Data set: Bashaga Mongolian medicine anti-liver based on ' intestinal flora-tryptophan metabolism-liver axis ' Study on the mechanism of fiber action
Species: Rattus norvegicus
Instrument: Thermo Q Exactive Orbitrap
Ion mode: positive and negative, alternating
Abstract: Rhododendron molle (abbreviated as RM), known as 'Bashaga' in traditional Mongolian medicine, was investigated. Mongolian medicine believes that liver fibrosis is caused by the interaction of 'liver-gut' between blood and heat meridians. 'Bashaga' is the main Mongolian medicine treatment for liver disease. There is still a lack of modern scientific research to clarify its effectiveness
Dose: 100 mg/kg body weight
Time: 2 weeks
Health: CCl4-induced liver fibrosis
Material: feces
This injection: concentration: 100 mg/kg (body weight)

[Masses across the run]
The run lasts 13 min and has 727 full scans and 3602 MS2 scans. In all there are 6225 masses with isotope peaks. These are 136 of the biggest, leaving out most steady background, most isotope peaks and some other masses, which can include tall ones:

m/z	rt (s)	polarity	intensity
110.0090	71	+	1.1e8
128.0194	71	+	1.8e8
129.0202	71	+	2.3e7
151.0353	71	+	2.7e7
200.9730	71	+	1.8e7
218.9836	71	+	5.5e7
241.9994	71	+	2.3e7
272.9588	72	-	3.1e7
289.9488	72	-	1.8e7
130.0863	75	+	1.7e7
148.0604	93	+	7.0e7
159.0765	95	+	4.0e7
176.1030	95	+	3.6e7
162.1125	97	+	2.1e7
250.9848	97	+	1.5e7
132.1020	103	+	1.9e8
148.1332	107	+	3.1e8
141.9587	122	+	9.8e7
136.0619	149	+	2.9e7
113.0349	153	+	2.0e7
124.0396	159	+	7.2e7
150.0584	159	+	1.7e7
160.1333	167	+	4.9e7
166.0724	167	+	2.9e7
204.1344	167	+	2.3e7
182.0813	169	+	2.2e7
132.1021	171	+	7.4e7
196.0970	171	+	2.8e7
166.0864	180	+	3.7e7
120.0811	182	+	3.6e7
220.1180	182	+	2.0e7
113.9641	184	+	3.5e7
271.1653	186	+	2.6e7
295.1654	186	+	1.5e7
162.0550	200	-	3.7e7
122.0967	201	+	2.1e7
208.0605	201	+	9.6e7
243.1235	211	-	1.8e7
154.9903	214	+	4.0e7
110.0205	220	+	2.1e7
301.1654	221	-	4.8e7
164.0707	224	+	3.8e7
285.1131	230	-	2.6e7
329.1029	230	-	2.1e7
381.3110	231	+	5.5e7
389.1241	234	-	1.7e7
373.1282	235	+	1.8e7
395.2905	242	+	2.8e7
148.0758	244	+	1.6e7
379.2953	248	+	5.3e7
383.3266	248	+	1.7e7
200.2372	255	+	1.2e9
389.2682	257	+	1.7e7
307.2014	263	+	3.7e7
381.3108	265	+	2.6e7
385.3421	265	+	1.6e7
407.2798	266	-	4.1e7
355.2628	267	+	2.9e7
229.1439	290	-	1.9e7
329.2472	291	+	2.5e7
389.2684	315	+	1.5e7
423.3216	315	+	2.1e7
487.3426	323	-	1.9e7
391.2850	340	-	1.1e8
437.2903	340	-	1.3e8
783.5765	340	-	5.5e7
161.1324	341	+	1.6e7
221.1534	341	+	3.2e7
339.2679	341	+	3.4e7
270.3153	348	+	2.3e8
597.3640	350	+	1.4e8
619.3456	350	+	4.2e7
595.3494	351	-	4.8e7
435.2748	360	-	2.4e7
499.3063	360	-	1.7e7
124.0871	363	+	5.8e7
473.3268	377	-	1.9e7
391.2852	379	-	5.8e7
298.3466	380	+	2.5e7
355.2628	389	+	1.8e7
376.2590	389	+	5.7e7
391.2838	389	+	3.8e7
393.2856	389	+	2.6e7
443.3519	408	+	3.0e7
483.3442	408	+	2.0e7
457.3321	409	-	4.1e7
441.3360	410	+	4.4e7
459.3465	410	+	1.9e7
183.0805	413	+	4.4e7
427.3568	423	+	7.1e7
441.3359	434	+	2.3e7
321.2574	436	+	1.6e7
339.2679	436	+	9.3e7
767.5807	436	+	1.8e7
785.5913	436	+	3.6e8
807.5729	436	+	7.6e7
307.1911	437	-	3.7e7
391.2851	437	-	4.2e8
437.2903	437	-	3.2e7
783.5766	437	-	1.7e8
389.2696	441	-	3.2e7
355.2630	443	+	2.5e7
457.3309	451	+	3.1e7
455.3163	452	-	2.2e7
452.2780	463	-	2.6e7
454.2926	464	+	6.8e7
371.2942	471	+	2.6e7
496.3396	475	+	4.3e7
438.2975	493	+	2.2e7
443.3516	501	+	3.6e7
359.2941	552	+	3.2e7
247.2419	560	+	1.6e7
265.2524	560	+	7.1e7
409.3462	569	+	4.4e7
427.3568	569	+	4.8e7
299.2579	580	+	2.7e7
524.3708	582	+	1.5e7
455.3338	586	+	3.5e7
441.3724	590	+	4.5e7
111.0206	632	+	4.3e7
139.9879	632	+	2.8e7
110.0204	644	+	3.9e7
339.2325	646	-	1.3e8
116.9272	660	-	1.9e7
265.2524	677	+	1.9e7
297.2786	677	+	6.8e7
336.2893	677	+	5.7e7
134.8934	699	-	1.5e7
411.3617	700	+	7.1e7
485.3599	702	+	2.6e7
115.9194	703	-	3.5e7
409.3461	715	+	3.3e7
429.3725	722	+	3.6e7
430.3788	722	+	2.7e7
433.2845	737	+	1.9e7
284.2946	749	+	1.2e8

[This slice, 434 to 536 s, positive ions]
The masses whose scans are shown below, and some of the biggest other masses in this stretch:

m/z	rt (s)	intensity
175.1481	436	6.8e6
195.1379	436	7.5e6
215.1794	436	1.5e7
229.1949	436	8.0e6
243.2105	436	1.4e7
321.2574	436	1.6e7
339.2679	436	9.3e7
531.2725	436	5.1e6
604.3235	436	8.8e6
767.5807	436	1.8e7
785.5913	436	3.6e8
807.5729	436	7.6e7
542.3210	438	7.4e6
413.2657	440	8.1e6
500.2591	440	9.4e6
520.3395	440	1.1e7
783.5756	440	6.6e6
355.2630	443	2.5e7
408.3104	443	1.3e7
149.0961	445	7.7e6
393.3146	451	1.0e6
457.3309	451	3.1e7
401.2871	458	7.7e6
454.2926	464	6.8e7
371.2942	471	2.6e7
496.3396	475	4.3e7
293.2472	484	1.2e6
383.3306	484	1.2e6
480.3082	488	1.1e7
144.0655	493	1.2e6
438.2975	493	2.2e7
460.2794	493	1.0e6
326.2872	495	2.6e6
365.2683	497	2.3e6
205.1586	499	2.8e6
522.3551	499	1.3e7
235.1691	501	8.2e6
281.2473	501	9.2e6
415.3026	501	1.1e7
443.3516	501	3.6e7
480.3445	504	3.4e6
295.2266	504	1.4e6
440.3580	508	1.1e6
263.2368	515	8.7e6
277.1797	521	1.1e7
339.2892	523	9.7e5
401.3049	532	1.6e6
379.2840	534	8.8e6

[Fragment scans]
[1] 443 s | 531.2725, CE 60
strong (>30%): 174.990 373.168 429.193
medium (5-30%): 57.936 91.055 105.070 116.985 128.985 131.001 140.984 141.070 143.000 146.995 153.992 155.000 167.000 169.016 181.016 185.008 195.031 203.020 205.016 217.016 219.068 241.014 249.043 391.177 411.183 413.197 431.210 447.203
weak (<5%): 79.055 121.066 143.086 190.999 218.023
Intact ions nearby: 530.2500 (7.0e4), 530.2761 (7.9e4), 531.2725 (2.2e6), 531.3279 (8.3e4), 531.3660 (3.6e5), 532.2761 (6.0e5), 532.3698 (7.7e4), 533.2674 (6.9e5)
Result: Low-mass fragments fit 105.070 C8H9+, 91.055 C7H7+.

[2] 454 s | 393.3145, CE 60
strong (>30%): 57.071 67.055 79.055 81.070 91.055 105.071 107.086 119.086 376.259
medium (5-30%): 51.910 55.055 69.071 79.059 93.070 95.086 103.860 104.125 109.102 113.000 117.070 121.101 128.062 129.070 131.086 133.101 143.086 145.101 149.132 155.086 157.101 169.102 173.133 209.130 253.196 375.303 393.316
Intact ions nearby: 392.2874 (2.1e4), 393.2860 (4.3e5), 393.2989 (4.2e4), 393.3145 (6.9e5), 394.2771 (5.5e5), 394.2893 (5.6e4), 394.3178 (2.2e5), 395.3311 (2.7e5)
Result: Ion formula probably C28H41O+. This ion alone may not settle the call. Estimated probability 0.90.

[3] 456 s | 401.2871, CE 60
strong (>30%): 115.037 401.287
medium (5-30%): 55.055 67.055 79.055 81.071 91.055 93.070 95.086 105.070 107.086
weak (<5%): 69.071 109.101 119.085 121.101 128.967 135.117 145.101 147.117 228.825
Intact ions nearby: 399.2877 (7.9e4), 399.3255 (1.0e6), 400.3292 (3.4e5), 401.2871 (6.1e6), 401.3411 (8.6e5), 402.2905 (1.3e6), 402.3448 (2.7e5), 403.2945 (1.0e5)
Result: Assigned product ions: 115.037 C3H8NaO3+, 67.055 C5H7+. Ion formula probably C20H42NaO6+. Estimated probability 0.50.

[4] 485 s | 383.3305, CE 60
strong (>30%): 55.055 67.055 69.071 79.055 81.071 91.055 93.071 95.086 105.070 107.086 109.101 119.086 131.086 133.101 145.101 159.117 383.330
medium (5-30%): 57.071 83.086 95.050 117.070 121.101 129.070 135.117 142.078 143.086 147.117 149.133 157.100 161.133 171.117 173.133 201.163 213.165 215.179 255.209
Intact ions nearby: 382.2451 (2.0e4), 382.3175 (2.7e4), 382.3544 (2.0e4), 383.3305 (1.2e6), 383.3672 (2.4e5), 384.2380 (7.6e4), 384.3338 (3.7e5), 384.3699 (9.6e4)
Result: Ranked ion formulas (unconfirmed): C27H43O+, score 0.87. If C27H43O+: fragments: 105.070 C8H9+, 91.055 C7H7+, 81.071 C6H9+.

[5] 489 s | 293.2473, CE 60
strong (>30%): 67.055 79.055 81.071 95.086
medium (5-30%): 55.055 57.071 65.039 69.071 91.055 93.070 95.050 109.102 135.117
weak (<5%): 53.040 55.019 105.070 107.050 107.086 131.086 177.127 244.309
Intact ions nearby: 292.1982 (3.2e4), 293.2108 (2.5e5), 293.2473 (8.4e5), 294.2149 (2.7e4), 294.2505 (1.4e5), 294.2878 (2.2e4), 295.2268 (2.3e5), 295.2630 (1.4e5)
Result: Fragment formulas: 81.071 C6H9+, 67.055 C5H7+. Ion formula C19H33O2+; adduct and structure open. Estimated probability 1.00.

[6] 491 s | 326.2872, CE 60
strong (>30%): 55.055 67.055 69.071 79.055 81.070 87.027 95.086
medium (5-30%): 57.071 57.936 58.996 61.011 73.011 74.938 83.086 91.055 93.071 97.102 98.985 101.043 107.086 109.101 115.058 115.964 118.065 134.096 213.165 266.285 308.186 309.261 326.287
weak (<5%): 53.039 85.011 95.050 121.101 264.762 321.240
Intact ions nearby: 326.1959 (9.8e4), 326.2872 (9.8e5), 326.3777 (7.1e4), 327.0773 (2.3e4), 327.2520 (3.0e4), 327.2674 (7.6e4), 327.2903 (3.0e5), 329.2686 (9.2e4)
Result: Assigned product ions: 95.086 C7H11+, 81.070 C6H9+, 67.055 C5H7+, 55.055 C4H7+. Ion formula C20H40NS+; adduct and structure open. Estimated probability 0.98.

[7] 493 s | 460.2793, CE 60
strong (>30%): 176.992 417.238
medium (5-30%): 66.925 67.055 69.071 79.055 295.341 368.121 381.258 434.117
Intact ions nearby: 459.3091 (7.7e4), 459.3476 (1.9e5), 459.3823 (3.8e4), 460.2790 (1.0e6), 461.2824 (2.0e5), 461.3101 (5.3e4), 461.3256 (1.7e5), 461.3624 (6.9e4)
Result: Lipid LPE O-16:1 (C21H44NO6P, [M+Na]+); chains and positions are not fixed. This ion alone may not settle the call. Estimated probability 0.91.

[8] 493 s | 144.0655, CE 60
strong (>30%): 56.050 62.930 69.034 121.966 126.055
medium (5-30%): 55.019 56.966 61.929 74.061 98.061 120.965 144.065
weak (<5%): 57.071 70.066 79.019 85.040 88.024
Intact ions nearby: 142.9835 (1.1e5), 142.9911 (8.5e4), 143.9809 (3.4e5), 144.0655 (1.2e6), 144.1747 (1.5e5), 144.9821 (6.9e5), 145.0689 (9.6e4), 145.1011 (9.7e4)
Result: Assigned ions: 126.055 C6H8NO2+, 69.034 C4H5O+, 56.050 C3H6N+. Ion formula C6H10NO3+; adduct and structure open. Estimated probability 0.97.

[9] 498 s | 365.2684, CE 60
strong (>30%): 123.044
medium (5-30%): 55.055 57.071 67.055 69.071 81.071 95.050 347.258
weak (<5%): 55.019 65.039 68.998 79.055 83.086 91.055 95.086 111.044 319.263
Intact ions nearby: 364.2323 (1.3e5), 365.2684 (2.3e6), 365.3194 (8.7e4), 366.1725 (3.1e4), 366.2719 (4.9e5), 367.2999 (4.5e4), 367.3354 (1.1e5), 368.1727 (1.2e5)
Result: Assigned ions: 123.044 C7H7O2+, 67.055 C5H7+, 55.055 C4H7+. Ion formula C22H37O4+; adduct and structure open. Estimated probability 0.99. Class: Fatty Acyls.

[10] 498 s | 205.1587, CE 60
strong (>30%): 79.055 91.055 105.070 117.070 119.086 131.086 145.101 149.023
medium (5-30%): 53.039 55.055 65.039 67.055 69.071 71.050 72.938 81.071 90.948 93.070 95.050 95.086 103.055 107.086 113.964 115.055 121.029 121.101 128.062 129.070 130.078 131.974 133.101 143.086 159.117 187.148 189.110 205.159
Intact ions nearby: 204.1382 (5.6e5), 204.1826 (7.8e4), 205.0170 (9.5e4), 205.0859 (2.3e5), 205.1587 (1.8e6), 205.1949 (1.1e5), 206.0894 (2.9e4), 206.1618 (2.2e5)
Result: Peaks explained: 131.086 C10H11+, 105.070 C8H9+, 91.055 C7H7+. Ion formula C14H21O+; adduct and structure open. Estimated probability 1.00.

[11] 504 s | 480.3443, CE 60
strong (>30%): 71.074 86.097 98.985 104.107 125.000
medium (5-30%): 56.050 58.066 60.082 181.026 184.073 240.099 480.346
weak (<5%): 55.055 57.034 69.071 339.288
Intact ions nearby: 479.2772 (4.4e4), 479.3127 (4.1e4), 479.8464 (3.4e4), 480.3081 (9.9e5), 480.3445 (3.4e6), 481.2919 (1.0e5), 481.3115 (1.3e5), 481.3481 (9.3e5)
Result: Assigned product ions: 125.000 C2H6O4P+, 104.107 C5H14NO+, 98.985 H4O4P+, 86.097 C5H12N+. Ion formula C24H51NO6P+; adduct and structure open. Estimated probability 1.00. Class: Glycerophospholipids.

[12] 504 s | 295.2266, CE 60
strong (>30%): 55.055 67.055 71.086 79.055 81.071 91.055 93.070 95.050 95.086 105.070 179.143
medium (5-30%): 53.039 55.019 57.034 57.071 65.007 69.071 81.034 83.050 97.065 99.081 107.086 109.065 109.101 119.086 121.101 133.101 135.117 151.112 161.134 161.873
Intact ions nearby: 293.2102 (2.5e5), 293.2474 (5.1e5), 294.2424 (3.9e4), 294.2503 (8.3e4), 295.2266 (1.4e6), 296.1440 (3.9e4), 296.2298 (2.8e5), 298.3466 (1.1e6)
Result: Peaks explained: 93.070 C7H9+, 91.055 C7H7+, 81.071 C6H9+, 79.055 C6H7+, 67.055 C5H7+, 55.055 C4H7+. Likely formula C18H30O3 ([M+H]+, ion C18H31O3+). Estimated probability 0.74.

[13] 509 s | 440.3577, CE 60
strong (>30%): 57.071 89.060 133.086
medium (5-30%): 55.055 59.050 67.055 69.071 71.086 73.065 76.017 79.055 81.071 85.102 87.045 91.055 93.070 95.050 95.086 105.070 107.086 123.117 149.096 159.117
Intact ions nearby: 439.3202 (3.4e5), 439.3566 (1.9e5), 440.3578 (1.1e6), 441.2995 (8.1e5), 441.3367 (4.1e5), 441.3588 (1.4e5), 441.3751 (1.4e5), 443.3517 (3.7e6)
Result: Fragments: 133.086 C6H13O3+, 89.060 C4H9O2+, 81.071 C6H9+, 71.086 C5H11+, 59.050 C3H7O+, 57.071 C4H9+. Tentatively CCCCCCCCCCOCCOCCOCCOCCOCCOCCO or a related isomer (C22H46O7, [M+NH4]+). Estimated probability 0.60.

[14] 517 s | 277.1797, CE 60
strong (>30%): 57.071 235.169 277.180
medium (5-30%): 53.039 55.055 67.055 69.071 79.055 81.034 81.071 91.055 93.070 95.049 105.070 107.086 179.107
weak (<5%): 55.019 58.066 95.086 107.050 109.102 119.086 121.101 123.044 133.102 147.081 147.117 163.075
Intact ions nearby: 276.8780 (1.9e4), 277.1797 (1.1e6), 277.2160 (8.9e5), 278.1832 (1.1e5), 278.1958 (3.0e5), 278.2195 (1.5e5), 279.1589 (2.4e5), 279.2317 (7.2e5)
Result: Fragment formulas: 179.107 C11H15O2+, 93.070 C7H9+, 91.055 C7H7+, 79.055 C6H7+, 67.055 C5H7+, 57.071 C4H9+. Ion formula C17H25O3+; adduct and structure open. Estimated probability 1.00.

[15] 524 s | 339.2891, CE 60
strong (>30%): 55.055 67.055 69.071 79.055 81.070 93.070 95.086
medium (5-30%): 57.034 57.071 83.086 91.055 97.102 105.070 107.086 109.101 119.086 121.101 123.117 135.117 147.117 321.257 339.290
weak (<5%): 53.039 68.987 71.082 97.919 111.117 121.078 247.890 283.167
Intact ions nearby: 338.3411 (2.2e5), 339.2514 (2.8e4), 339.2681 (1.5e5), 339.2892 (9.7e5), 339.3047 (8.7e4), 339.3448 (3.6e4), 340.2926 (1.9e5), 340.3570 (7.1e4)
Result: Assigned product ions: 95.086 C7H11+, 81.070 C6H9+, 79.055 C6H7+, 69.071 C5H9+, 67.055 C5H7+, 55.055 C4H7+. Likely formula C21H40O4 ([M+H-H2O]+, ion C21H39O3+). Estimated probability 0.94.

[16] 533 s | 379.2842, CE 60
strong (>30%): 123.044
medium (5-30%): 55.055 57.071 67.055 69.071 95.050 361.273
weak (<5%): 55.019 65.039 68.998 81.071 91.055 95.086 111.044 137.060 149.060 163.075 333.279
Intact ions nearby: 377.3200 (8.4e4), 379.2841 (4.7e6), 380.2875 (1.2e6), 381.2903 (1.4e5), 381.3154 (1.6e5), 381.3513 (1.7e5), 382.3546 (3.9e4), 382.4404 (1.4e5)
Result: Assigned ions: 123.044 C7H7O2+, 67.055 C5H7+. Ion formula C23H39O4+; adduct and structure open. Estimated probability 1.00.

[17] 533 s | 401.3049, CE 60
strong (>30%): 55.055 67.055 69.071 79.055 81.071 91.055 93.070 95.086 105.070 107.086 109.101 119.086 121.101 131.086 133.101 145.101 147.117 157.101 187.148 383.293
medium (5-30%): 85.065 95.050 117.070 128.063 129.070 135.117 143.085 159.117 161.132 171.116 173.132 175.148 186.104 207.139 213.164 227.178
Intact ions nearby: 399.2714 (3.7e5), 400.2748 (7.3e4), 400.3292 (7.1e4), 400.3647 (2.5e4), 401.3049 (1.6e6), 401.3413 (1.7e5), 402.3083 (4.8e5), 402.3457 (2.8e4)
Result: Fragments: 119.086 C9H11+, 105.070 C8H9+, 95.086 C7H11+, 91.055 C7H7+, 81.071 C6H9+, 67.055 C5H7+. Ion formula C26H41O3+; adduct and structure open. Estimated probability 0.99.

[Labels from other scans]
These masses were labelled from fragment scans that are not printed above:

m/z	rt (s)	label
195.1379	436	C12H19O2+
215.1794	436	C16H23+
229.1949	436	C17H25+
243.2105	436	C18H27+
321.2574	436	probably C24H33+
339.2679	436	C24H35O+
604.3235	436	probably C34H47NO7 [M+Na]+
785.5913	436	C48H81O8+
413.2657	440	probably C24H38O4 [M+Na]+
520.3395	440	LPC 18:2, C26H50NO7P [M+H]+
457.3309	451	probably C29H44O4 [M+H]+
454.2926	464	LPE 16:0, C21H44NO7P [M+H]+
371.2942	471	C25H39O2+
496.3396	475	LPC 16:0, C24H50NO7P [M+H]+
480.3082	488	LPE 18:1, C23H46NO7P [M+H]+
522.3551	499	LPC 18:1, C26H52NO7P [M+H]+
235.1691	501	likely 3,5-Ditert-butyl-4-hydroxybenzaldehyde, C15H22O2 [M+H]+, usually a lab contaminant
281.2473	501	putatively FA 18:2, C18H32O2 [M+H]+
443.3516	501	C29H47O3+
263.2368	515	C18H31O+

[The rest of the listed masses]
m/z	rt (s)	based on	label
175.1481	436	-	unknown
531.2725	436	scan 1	unknown
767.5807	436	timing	probably [M+H-H2O]+ of the molecule that gives 785.5913 (C48H80O8)
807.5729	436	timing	probably [M+Na]+ of the molecule that gives 785.5913 (C48H80O8)
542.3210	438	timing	probably [M+Na]+ of the molecule that gives 520.3395 (LPC 18:2)
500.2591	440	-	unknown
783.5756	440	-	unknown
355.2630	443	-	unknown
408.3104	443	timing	probably [M+NH4]+ of the molecule that gives 413.2657 (C24H38O4)
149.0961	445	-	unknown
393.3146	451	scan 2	tentatively C28H41O+
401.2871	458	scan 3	tentatively C20H42NaO6+
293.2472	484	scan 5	C19H33O2+
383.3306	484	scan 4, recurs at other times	unknown (perhaps background, or a peak's tail)
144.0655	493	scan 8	C6H10NO3+
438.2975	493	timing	probably [M+H]+ of the molecule that gives 460.2794 (likely LPE O-16:1)
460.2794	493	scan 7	likely LPE O-16:1, C21H44NO6P [M+Na]+
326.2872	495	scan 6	C20H40NS+
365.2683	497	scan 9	C22H37O4+
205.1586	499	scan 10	C14H21O+
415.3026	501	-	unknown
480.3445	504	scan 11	C24H51NO6P+
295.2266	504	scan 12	probably C18H30O3 [M+H]+
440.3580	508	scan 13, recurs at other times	tentatively CCCCCCCCCCOCCOCCOCCOCCOCCOCCO or an isomer, C22H46O7 [M+NH4]+, usually a lab contaminant (perhaps background, or a peak's tail)
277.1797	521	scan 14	C17H25O3+
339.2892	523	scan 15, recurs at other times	probably C21H40O4 [M+H-H2O]+ (perhaps background, or a peak's tail)
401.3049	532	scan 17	C26H41O3+
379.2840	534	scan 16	C23H39O4+

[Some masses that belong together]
- At 436 s, 3 masses probably come from one molecule, C48H80O8: 785.5913 [M+H]+, 807.5729 [M+Na]+ and 767.5807 [M+H-H2O]+.
- At 440 s, 2 masses probably come from one molecule, LPC 18:2 (C26H50NO7P): 520.3395 [M+H]+ and 542.3210 [M+Na]+.
- At 440 s, 2 masses probably come from one molecule, C24H38O4: 413.2657 [M+Na]+ and 408.3104 [M+NH4]+.
- At 493 s, 2 masses probably come from one molecule, likely LPE O-16:1 (C21H44NO6P): 460.2794 [M+Na]+ and 438.2975 [M+H]+.